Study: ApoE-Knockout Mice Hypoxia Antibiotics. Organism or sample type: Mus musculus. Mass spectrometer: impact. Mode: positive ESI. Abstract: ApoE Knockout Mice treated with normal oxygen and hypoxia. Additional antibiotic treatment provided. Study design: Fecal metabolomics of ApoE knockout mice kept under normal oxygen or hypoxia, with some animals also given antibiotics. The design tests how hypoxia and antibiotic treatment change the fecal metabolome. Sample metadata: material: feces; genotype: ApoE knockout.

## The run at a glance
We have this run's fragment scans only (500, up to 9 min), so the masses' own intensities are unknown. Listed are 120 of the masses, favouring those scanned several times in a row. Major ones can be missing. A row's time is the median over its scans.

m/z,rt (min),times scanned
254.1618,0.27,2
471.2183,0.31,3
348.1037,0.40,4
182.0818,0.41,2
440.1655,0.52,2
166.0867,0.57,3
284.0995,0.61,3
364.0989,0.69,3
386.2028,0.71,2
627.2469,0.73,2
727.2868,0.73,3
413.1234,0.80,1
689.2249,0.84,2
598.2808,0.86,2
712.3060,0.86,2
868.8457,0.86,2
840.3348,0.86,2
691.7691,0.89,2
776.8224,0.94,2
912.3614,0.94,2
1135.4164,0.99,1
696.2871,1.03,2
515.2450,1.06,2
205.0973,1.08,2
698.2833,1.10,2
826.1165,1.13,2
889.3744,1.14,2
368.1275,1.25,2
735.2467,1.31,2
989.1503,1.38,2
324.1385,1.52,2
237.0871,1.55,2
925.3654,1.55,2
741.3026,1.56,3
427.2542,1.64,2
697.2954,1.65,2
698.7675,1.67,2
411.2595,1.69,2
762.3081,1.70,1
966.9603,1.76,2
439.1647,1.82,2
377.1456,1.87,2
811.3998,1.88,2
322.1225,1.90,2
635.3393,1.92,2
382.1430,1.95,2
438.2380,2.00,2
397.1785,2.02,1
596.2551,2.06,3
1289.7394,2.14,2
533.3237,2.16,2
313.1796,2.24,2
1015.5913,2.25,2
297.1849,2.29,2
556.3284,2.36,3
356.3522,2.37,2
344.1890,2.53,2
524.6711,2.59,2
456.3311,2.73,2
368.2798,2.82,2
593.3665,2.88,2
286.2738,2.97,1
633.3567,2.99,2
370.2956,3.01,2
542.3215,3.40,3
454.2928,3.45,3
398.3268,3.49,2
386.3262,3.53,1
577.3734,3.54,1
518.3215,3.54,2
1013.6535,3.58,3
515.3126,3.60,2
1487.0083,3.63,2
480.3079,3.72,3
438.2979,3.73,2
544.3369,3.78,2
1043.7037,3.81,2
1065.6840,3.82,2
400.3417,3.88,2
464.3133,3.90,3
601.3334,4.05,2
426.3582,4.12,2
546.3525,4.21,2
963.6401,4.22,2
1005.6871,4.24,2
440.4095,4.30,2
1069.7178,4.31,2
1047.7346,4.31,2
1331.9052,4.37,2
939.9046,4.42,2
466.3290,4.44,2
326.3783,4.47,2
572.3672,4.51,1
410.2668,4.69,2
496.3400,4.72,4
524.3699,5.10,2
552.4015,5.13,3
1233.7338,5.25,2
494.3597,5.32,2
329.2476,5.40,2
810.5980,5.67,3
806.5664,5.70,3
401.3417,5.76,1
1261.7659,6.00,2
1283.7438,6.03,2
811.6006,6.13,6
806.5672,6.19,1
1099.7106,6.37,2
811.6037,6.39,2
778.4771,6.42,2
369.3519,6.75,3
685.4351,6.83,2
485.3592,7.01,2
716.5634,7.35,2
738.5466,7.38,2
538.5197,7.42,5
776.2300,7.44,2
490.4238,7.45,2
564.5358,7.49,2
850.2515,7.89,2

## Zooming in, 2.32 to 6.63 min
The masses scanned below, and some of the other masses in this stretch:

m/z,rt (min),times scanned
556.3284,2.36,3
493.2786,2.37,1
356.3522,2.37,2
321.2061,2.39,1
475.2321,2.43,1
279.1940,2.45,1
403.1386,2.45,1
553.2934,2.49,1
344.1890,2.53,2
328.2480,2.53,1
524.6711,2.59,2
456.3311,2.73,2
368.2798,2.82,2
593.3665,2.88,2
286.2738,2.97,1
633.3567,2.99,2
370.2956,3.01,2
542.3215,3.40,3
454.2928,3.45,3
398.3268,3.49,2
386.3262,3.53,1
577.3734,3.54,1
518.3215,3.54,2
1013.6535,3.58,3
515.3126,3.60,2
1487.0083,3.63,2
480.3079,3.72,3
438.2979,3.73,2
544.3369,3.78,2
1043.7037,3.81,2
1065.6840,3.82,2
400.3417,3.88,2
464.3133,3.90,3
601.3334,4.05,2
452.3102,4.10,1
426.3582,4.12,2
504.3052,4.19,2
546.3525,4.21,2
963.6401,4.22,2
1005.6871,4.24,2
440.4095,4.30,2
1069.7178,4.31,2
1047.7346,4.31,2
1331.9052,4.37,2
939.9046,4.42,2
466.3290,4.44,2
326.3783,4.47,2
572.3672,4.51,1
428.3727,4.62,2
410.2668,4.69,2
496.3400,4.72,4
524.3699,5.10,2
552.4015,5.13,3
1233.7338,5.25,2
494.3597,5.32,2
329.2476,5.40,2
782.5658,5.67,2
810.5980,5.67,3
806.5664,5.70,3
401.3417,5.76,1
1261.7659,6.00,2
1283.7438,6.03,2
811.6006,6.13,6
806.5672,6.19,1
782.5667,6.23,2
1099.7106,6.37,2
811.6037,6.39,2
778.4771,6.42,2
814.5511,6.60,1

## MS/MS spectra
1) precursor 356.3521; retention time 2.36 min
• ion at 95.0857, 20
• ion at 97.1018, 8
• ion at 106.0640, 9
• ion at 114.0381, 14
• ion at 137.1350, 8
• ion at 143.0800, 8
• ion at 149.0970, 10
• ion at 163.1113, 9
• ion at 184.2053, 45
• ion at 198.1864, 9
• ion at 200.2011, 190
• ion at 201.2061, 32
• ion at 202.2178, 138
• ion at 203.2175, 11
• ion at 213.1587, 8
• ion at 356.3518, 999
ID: Ion formula C22H46NO2+; adduct and structure open. A better scan would help confirm this.
Assigned peaks:
- m/z 95.0857 C7H11+
- m/z 97.1018 C7H13+
- m/z 184.2053 C12H26N+ (loss of C10H20O2)
- m/z 200.2011 C12H26NO+ (loss of C10H20O)
- m/z 356.3518 precursor

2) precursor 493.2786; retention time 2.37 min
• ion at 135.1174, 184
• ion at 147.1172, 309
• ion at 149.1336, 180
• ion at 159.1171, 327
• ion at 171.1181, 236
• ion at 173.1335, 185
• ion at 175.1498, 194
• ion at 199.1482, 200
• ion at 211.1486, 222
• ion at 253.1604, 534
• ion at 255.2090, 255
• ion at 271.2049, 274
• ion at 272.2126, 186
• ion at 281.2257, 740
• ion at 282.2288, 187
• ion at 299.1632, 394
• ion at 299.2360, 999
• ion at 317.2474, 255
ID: Best ion formula, uncertain: C27H41O8+. Likely class: Steroids and steroid derivatives.
Structure candidates, most likely first:
- CC(=O)C1CCC2C3CC=C4CC(OC5OC(C(=O)O)C(O)C(O)C5O)CCC4(C)C3CCC12C as [M+H]+ (in silico): 9%
- 17alpha-hydroxypregnanolone glucuronide, CC(=O)C1(O)CCC2C3CCC4CC(OC5OC(C(=O)O)C(O)C(O)C5O)CCC4(C)C3CCC21C as [M+H-H2O]+: 3%
- other: 88%
Assigned peaks:
- m/z 135.1174 C10H15+
- m/z 147.1172 C11H15+
- m/z 159.1171 C12H15+
- m/z 199.1482 C15H19+
- m/z 211.1486 C16H19+
- m/z 271.2049 C19H27O+
- m/z 272.2126 C19H28O+•
- m/z 281.2257 C21H29+
- m/z 299.1632 C19H23O3+ (loss of C8H18O5)
- m/z 299.2360 C21H31O+ (loss of C6H10O7)
- m/z 317.2474 C21H33O2+ (loss of C6H8O6)

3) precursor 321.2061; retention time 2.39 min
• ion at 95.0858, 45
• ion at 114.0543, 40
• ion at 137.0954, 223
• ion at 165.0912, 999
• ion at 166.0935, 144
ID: [M+H]+ of C19H28O4; best candidate, uncertain: 5'-Carboxy-alpha-chromanol, Cc1c(C)c2c(c(C)c1O)CCC(C)(CCCC(C)C(=O)O)O2. A better scan would help confirm this.
Structure candidates for C19H28O4 [M+H]+, most likely first:
- 5'-Carboxy-alpha-chromanol, Cc1c(C)c2c(c(C)c1O)CCC(C)(CCCC(C)C(=O)O)O2: 62%
- Cc1c(C)c2c(c(C)c1O)CCC(C)(CCC(=O)OC(C)C)O2: 6%
- other: 32%
Assigned peaks:
- m/z 95.0858 C7H11+
- m/z 137.0954 C9H13O+ (loss of C10H16O3)
- m/z 165.0912 C10H13O2+ (loss of C9H16O2)

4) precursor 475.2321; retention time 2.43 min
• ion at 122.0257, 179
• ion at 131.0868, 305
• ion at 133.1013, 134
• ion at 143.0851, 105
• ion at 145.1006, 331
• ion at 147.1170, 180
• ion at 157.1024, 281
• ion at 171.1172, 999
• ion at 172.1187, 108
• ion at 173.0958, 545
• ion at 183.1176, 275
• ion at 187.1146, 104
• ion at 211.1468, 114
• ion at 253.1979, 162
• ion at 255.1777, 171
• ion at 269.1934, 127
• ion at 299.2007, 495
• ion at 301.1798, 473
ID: Ion formula C26H35O8+; adduct and structure open. A better scan would help confirm this.
Assigned peaks:
- m/z 133.1013 C10H13+
- m/z 143.0851 C11H11+
- m/z 145.1006 C11H13+
- m/z 147.1170 C11H15+
- m/z 171.1172 C13H15+
- m/z 173.0958 C12H13O+
- m/z 211.1468 C16H19+
- m/z 299.2007 C20H27O2+ (loss of C6H8O6)
- m/z 301.1798 C19H25O3+ (loss of C7H10O5)

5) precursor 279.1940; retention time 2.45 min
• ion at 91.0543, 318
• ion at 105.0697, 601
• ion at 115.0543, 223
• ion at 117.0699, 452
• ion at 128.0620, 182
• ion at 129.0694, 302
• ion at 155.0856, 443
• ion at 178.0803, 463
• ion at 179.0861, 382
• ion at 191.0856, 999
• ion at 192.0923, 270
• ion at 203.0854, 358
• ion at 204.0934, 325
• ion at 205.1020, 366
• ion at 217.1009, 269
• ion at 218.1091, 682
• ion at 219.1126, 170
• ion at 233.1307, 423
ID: Small ions: 117.0699 C9H9+, 105.0697 C8H9+, 91.0543 C7H7+. Commonly read as 91.0543 (benzyl or tropylium), though other structures fit. Formula: undetermined. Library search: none.

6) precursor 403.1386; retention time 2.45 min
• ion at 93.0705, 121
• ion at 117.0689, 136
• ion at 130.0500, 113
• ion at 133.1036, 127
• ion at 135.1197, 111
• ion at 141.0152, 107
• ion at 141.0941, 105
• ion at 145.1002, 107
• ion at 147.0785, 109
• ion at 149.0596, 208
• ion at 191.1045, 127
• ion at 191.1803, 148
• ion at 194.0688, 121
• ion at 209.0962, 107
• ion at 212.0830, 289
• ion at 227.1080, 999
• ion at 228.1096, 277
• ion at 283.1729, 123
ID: Ion formula C21H23O8+; adduct and structure open. A better scan would help confirm this.

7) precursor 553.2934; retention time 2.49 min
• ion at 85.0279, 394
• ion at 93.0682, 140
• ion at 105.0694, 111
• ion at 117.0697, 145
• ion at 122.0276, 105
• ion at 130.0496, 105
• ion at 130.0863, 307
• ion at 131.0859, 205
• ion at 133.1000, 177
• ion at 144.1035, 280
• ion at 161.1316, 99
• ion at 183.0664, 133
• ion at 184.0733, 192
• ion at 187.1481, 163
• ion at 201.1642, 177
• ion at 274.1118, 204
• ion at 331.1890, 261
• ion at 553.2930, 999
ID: Small ions: 161.1316 C12H17+, 131.0859 C10H11+, 130.0863 C6H12NO2+, 130.0496 C5H8NO3+, 117.0697 C9H9+, 105.0694 C8H9+, 85.0279 C4H5O2+. Formula: undetermined. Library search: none.

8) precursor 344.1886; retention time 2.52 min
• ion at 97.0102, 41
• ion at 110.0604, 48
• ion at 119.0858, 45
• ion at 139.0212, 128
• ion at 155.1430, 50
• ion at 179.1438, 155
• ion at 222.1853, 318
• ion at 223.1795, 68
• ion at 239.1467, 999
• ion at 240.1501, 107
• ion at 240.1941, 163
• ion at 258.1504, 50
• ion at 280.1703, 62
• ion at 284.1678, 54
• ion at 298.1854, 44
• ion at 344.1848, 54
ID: Best ion formula, uncertain: C17H30NO4S+.
Assigned peaks:
- m/z 97.0102 C5H5S+
- m/z 110.0604 C6H8NO+
- m/z 119.0858 C9H11+
- m/z 139.0212 C7H7OS+
- m/z 155.1430 C10H19O+ (loss of C7H11NO3S)
- m/z 222.1853 C14H24NO+ (loss of C3H6O3S)
- m/z 239.1467 C14H23OS+ (loss of C3H7NO3)
- m/z 284.1678 C15H26NO2S+ (loss of C2H4O2)
- m/z 344.1848 precursor

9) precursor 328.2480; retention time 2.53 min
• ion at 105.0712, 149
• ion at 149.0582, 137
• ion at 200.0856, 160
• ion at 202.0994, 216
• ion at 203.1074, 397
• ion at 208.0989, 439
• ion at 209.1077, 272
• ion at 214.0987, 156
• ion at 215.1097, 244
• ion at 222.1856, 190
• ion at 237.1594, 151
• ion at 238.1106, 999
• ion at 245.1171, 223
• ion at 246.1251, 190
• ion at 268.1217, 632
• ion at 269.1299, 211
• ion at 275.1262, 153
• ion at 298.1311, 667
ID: Best ion formula, uncertain: C18H34NO4+. Much of the strong signal is not assigned to this ion.

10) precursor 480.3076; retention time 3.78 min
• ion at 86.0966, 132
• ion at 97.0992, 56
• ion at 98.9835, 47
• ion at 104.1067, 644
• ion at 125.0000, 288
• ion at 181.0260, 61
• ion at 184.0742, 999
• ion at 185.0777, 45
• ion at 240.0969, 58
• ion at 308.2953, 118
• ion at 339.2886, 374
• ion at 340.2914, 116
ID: Ion formula C23H47NO7P+; adduct and structure open. Likely class: Glycerophospholipids.
Assigned peaks:
- m/z 86.0966 C5H12N+
- m/z 98.9835 H4O4P+
- m/z 104.1067 C5H14NO+
- m/z 125.0000 C2H6O4P+
- m/z 181.0260 C5H10O5P+
- m/z 308.2953 C20H38NO+ (loss of C3H9O6P)
- m/z 339.2886 C21H39O3+ (loss of C2H8NO4P)

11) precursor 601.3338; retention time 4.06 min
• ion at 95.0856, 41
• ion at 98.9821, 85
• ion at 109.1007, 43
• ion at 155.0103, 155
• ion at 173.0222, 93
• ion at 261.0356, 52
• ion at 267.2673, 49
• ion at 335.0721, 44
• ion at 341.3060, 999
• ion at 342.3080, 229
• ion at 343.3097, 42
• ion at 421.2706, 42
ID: Probably LPI 18:0, C27H53O12P, as [M+H]+.
Assigned peaks:
- m/z 95.0856 C7H11+
- m/z 109.1007 C8H13+
- m/z 155.0103 C3H8O5P+
- m/z 261.0356 C6H14O9P+
- m/z 267.2673 C18H35O+
- m/z 335.0721 C9H20O11P+
- m/z 341.3060 C21H41O3+
- m/z 421.2706 C21H42O6P+ (loss of C6H12O6)

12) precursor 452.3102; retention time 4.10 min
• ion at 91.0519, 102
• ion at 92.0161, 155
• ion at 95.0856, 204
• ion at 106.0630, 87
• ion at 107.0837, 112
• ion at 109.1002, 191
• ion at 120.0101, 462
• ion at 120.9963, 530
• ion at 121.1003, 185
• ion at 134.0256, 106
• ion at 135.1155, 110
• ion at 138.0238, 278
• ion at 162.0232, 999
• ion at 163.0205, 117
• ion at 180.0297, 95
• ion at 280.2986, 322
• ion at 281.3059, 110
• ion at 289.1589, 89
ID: Best ion formula, uncertain: C24H42N3O5+. This spectrum alone may not be enough to confirm it. Much of the strong signal is not assigned to this ion.

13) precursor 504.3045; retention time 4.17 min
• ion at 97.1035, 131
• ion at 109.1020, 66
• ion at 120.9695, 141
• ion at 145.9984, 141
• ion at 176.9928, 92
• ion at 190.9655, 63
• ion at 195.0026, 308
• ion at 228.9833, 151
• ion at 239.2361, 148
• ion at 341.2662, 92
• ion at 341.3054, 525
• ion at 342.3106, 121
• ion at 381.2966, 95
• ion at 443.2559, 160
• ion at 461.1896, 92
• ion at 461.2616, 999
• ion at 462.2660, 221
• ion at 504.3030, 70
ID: Probably LPE 18:0, C23H48NO7P, as [M+Na]+. A better scan would help confirm this.
Assigned peaks:
- m/z 145.9984 C2H6NNaO3P+
- m/z 176.9928 C3H7NaO5P+
- m/z 195.0026 C3H9NaO6P+
- m/z 239.2361 C16H31O+
- m/z 341.2662 C18H38NaO4+ (loss of C5H10NO3P)
- m/z 341.3054 C21H41O3+ (loss of C2H7NNaO4P)
- m/z 381.2966 C21H42NaO4+ (loss of C2H6NO3P)
- m/z 461.2616 C21H43NaO7P+ (loss of C2H5N)
- m/z 504.3030 precursor

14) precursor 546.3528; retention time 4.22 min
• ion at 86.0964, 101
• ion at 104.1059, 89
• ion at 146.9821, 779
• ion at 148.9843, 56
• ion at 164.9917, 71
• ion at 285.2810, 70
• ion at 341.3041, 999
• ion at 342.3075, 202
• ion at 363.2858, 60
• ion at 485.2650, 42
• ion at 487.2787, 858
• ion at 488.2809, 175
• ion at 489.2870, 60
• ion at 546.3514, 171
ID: Probably LPC 18:0, C26H54NO7P, as [M+Na]+.
Assigned peaks:
- m/z 86.0964 C5H12N+
- m/z 104.1059 C5H14NO+
- m/z 146.9821 C2H5NaO4P+
- m/z 164.9917 C2H7NaO5P+
- m/z 341.3041 C21H41O3+
- m/z 363.2858 C21H40NaO3+ (loss of C5H14NO4P)
- m/z 487.2787 C23H45NaO7P+ (loss of C3H9N)
- m/z 546.3514 precursor

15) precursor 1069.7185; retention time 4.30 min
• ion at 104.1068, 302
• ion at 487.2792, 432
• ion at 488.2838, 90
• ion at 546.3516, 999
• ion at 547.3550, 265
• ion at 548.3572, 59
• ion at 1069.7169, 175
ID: Ion formula C52H108N2NaO14P2+; adduct and structure open. Much of the strong signal is not assigned to this ion.

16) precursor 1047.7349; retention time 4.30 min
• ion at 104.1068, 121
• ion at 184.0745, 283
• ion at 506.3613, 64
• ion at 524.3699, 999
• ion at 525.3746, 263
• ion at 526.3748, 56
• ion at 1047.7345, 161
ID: Ion formula C52H109N2O14P2+; adduct and structure open. Much of the strong signal is not assigned to this ion.

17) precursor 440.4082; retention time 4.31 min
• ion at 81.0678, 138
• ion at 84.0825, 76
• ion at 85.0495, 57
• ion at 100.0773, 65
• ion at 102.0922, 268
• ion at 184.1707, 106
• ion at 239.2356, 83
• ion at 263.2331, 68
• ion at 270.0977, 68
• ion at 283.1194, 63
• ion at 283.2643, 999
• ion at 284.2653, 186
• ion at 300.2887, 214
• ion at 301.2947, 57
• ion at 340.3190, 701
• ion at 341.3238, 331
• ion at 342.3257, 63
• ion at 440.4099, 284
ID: Best ion formula, uncertain: C27H54NO3+. A better scan would help confirm this.

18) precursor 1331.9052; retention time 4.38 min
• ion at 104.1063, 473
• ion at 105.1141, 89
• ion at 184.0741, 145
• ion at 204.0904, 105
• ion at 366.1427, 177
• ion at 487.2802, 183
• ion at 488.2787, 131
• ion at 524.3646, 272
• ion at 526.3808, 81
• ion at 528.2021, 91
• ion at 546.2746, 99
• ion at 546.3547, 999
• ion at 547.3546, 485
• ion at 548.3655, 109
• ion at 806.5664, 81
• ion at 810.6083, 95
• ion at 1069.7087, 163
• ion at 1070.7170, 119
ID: Small ions: 105.1141 C3H13N4+, 104.1063 C5H14NO+. Commonly read as 104.1063 (choline), though other structures fit. Formula: undetermined. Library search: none.

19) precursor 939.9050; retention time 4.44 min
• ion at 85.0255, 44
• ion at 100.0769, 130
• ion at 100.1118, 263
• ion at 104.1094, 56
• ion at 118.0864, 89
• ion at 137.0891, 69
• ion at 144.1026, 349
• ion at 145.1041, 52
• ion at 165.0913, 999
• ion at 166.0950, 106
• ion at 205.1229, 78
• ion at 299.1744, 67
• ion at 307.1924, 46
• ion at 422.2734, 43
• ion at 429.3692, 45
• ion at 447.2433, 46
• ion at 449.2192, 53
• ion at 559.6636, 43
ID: Small ions: 165.0913 C10H13O2+, 118.0864 C5H12NO2+, 100.1118 C6H14N+. Formula: undetermined. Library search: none.

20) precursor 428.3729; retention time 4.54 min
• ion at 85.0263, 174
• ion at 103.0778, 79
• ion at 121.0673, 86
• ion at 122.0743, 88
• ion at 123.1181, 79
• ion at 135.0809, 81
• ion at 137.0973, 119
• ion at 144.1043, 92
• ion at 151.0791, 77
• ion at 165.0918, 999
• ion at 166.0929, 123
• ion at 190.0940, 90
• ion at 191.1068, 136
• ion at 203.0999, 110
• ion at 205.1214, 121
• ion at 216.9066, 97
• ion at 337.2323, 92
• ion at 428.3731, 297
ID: Best ion formula, uncertain: C25H50NO4+.

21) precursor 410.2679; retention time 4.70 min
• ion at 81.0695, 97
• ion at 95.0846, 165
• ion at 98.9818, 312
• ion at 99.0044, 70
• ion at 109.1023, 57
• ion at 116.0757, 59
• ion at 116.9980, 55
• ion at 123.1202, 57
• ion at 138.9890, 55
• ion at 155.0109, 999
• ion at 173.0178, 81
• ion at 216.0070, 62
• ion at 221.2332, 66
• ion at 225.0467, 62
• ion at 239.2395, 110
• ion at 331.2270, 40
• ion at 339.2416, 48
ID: Best ion formula, uncertain: C19H41NO6P+. Likely class: Glycerophospholipids.
Assigned peaks:
- m/z 81.0695 C6H9+
- m/z 95.0846 C7H11+
- m/z 155.0109 C3H8O5P+

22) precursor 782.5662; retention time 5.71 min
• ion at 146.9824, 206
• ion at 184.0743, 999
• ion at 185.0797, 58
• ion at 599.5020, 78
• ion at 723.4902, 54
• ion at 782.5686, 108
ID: Ion formula C42H82NNaO8P+; adduct and structure open.

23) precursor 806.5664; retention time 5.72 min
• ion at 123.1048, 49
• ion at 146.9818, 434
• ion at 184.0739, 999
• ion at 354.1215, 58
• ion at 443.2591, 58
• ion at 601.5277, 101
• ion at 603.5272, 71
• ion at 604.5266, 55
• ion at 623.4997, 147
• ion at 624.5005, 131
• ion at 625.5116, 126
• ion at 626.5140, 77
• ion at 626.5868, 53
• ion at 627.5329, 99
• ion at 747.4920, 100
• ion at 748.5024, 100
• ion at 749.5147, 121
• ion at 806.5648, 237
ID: Ion C46H81NO8P+, likely [M+H]+ of C46H80NO8P; structure open. Likely class: Glycerophospholipids.
Assigned peaks:
- m/z 184.0739 C5H15NO4P+
- m/z 443.2591 C30H35O3+
- m/z 624.5005 C40H66NO4+ (loss of C6H15O4P)
- m/z 626.5868 C42H76NO2+ (loss of C4H5O6P)
- m/z 627.5329 C41H71O4+ (loss of C5H10NO4P)
- m/z 747.4920 C43H72O8P+ (loss of C3H9N)
- m/z 806.5648 precursor

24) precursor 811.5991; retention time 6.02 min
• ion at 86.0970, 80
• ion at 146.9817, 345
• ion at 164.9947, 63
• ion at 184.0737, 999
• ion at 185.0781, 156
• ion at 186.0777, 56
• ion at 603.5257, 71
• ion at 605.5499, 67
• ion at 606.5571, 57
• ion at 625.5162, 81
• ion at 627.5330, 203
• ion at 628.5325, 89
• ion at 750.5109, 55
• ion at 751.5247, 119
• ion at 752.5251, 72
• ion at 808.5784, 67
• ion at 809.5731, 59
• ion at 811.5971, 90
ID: Tentatively the lipid PC 38:4 (C46H84NO8P, [M+H]+). The selected precursor is its M+1 isotope peak.

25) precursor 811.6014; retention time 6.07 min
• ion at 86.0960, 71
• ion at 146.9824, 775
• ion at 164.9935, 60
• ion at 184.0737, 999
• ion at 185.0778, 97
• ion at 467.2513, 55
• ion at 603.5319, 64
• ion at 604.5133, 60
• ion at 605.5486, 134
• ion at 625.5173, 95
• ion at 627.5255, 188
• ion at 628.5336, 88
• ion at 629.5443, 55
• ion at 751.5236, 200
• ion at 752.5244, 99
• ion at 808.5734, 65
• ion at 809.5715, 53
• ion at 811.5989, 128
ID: Probably PC 38:4, C46H84NO8P, as [M+H]+. The selected precursor is its M+1 isotope peak.

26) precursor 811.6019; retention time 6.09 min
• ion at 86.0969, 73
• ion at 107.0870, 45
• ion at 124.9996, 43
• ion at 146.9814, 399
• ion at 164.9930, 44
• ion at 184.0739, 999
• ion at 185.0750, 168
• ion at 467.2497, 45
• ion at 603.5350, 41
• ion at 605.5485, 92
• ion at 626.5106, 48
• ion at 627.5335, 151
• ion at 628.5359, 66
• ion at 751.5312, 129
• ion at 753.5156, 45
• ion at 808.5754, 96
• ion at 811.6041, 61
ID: Probably PC 38:4, C46H84NO8P, as [M+H]+. The selected precursor is its M+1 isotope peak.

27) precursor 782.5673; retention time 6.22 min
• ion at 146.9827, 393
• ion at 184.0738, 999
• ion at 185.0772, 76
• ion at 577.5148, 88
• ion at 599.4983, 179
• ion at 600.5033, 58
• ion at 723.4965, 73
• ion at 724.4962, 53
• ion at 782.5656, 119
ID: Ion formula C42H82NNaO8P+; adduct and structure open. Likely class: Glycerophospholipids. A better scan would help confirm this.
Assigned peaks:
- m/z 577.5148 C35H70NaO4+
- m/z 599.4983 C37H68NaO4+ (loss of C5H14NO4P)
- m/z 782.5656 precursor

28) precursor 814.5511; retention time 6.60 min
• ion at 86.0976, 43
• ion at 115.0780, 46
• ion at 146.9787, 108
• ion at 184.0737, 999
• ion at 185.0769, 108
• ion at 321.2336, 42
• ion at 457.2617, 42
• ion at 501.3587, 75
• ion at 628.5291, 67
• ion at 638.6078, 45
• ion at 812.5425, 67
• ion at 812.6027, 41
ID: Best ion formula, uncertain: C42H82NNaO10P+. This ion alone may not settle the call.
Assigned peaks:
- m/z 146.9787 C3HNO6+•
- m/z 638.6078 C40H80NO4+ (loss of C2H2NaO6P)

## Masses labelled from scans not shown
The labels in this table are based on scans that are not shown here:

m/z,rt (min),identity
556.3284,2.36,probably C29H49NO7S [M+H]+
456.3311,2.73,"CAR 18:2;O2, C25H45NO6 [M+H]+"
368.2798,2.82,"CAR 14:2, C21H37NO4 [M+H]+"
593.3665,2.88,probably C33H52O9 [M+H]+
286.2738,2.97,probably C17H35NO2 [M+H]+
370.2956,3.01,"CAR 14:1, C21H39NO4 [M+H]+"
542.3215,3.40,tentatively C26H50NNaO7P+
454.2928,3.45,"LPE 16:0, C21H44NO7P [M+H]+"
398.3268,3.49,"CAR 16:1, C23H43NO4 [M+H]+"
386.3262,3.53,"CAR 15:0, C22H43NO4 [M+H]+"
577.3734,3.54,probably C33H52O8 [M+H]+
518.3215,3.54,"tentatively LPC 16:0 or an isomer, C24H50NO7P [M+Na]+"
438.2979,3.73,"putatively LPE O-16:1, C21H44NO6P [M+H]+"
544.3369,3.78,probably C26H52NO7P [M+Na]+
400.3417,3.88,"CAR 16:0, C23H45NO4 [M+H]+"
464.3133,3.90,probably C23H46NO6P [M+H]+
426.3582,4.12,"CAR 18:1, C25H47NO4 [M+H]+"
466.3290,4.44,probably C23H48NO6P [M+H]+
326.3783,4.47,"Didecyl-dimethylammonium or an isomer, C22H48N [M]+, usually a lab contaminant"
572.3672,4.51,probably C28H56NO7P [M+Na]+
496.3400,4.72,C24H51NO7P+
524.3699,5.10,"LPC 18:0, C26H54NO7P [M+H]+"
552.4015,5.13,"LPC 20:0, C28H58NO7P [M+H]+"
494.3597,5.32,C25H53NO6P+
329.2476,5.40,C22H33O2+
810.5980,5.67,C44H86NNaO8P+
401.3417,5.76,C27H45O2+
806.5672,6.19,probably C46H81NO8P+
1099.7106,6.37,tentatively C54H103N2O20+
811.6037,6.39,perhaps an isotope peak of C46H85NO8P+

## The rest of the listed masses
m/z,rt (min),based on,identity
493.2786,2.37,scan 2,tentatively C27H41O8+
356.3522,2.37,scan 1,probably C22H46NO2+
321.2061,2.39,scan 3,"tentatively 5'-Carboxy-alpha-chromanol, C19H28O4 [M+H]+"
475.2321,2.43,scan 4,probably C26H35O8+
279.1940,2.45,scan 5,unlabelled
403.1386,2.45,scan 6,probably C21H23O8+
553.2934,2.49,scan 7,unlabelled
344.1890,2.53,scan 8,tentatively C17H30NO4S+
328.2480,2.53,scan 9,tentatively C18H34NO4+ (the spectrum may be mixed)
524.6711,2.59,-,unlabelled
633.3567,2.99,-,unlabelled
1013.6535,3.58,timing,probably [2M+Na]+ of the molecule that gives 518.3215 (tentatively LPC 16:0 or an isomer)
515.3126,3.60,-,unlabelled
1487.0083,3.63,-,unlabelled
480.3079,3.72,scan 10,C23H47NO7P+
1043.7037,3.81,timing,probably [2M+H]+ of the molecule that gives 544.3369 (C26H52NO7P)
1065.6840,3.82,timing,probably [2M+Na]+ of the molecule that gives 544.3369 (C26H52NO7P)
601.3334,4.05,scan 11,"likely LPI 18:0, C27H53O12P [M+H]+"
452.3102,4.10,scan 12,tentatively C24H42N3O5+ (the spectrum may be mixed)
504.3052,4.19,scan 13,"likely LPE 18:0, C23H48NO7P [M+Na]+"
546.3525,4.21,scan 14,"likely LPC 18:0, C26H54NO7P [M+Na]+"
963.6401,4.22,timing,probably [2M+H]+ of the molecule that gives 504.3052 (likely LPE 18:0)
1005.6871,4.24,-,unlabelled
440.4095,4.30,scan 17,tentatively C27H54NO3+
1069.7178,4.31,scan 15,probably C52H108N2NaO14P2+ (the spectrum may be mixed)
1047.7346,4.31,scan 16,probably C52H109N2O14P2+ (the spectrum may be mixed)
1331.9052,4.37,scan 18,unlabelled
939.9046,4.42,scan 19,unlabelled
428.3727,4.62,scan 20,tentatively C25H50NO4+
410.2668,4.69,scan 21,tentatively C19H41NO6P+
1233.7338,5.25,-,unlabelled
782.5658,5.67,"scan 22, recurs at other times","probably C42H82NNaO8P+ (perhaps background, or a peak's tail)"
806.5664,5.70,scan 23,probably C46H80NO8P [M+H]+
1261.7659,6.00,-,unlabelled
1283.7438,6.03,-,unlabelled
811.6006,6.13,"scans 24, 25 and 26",perhaps an isotope peak of C46H85NO8P+
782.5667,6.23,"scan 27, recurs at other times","probably C42H82NNaO8P+ (perhaps background, or a peak's tail)"
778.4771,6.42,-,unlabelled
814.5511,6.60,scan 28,tentatively C42H82NNaO10P+

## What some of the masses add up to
- At 3.54 min, 2 masses probably come from one molecule, tentatively LPC 16:0 or an isomer (C24H50NO7P): 518.3215 [M+Na]+ and 1013.6535 [2M+Na]+.
- At 3.78 min, 3 masses probably come from one molecule, C26H52NO7P: 544.3369 [M+Na]+, 1043.7037 [2M+H]+ and 1065.6840 [2M+Na]+.
- At 4.19 min, 2 masses probably come from one molecule, likely LPE 18:0 (C23H48NO7P): 504.3052 [M+Na]+ and 963.6401 [2M+H]+.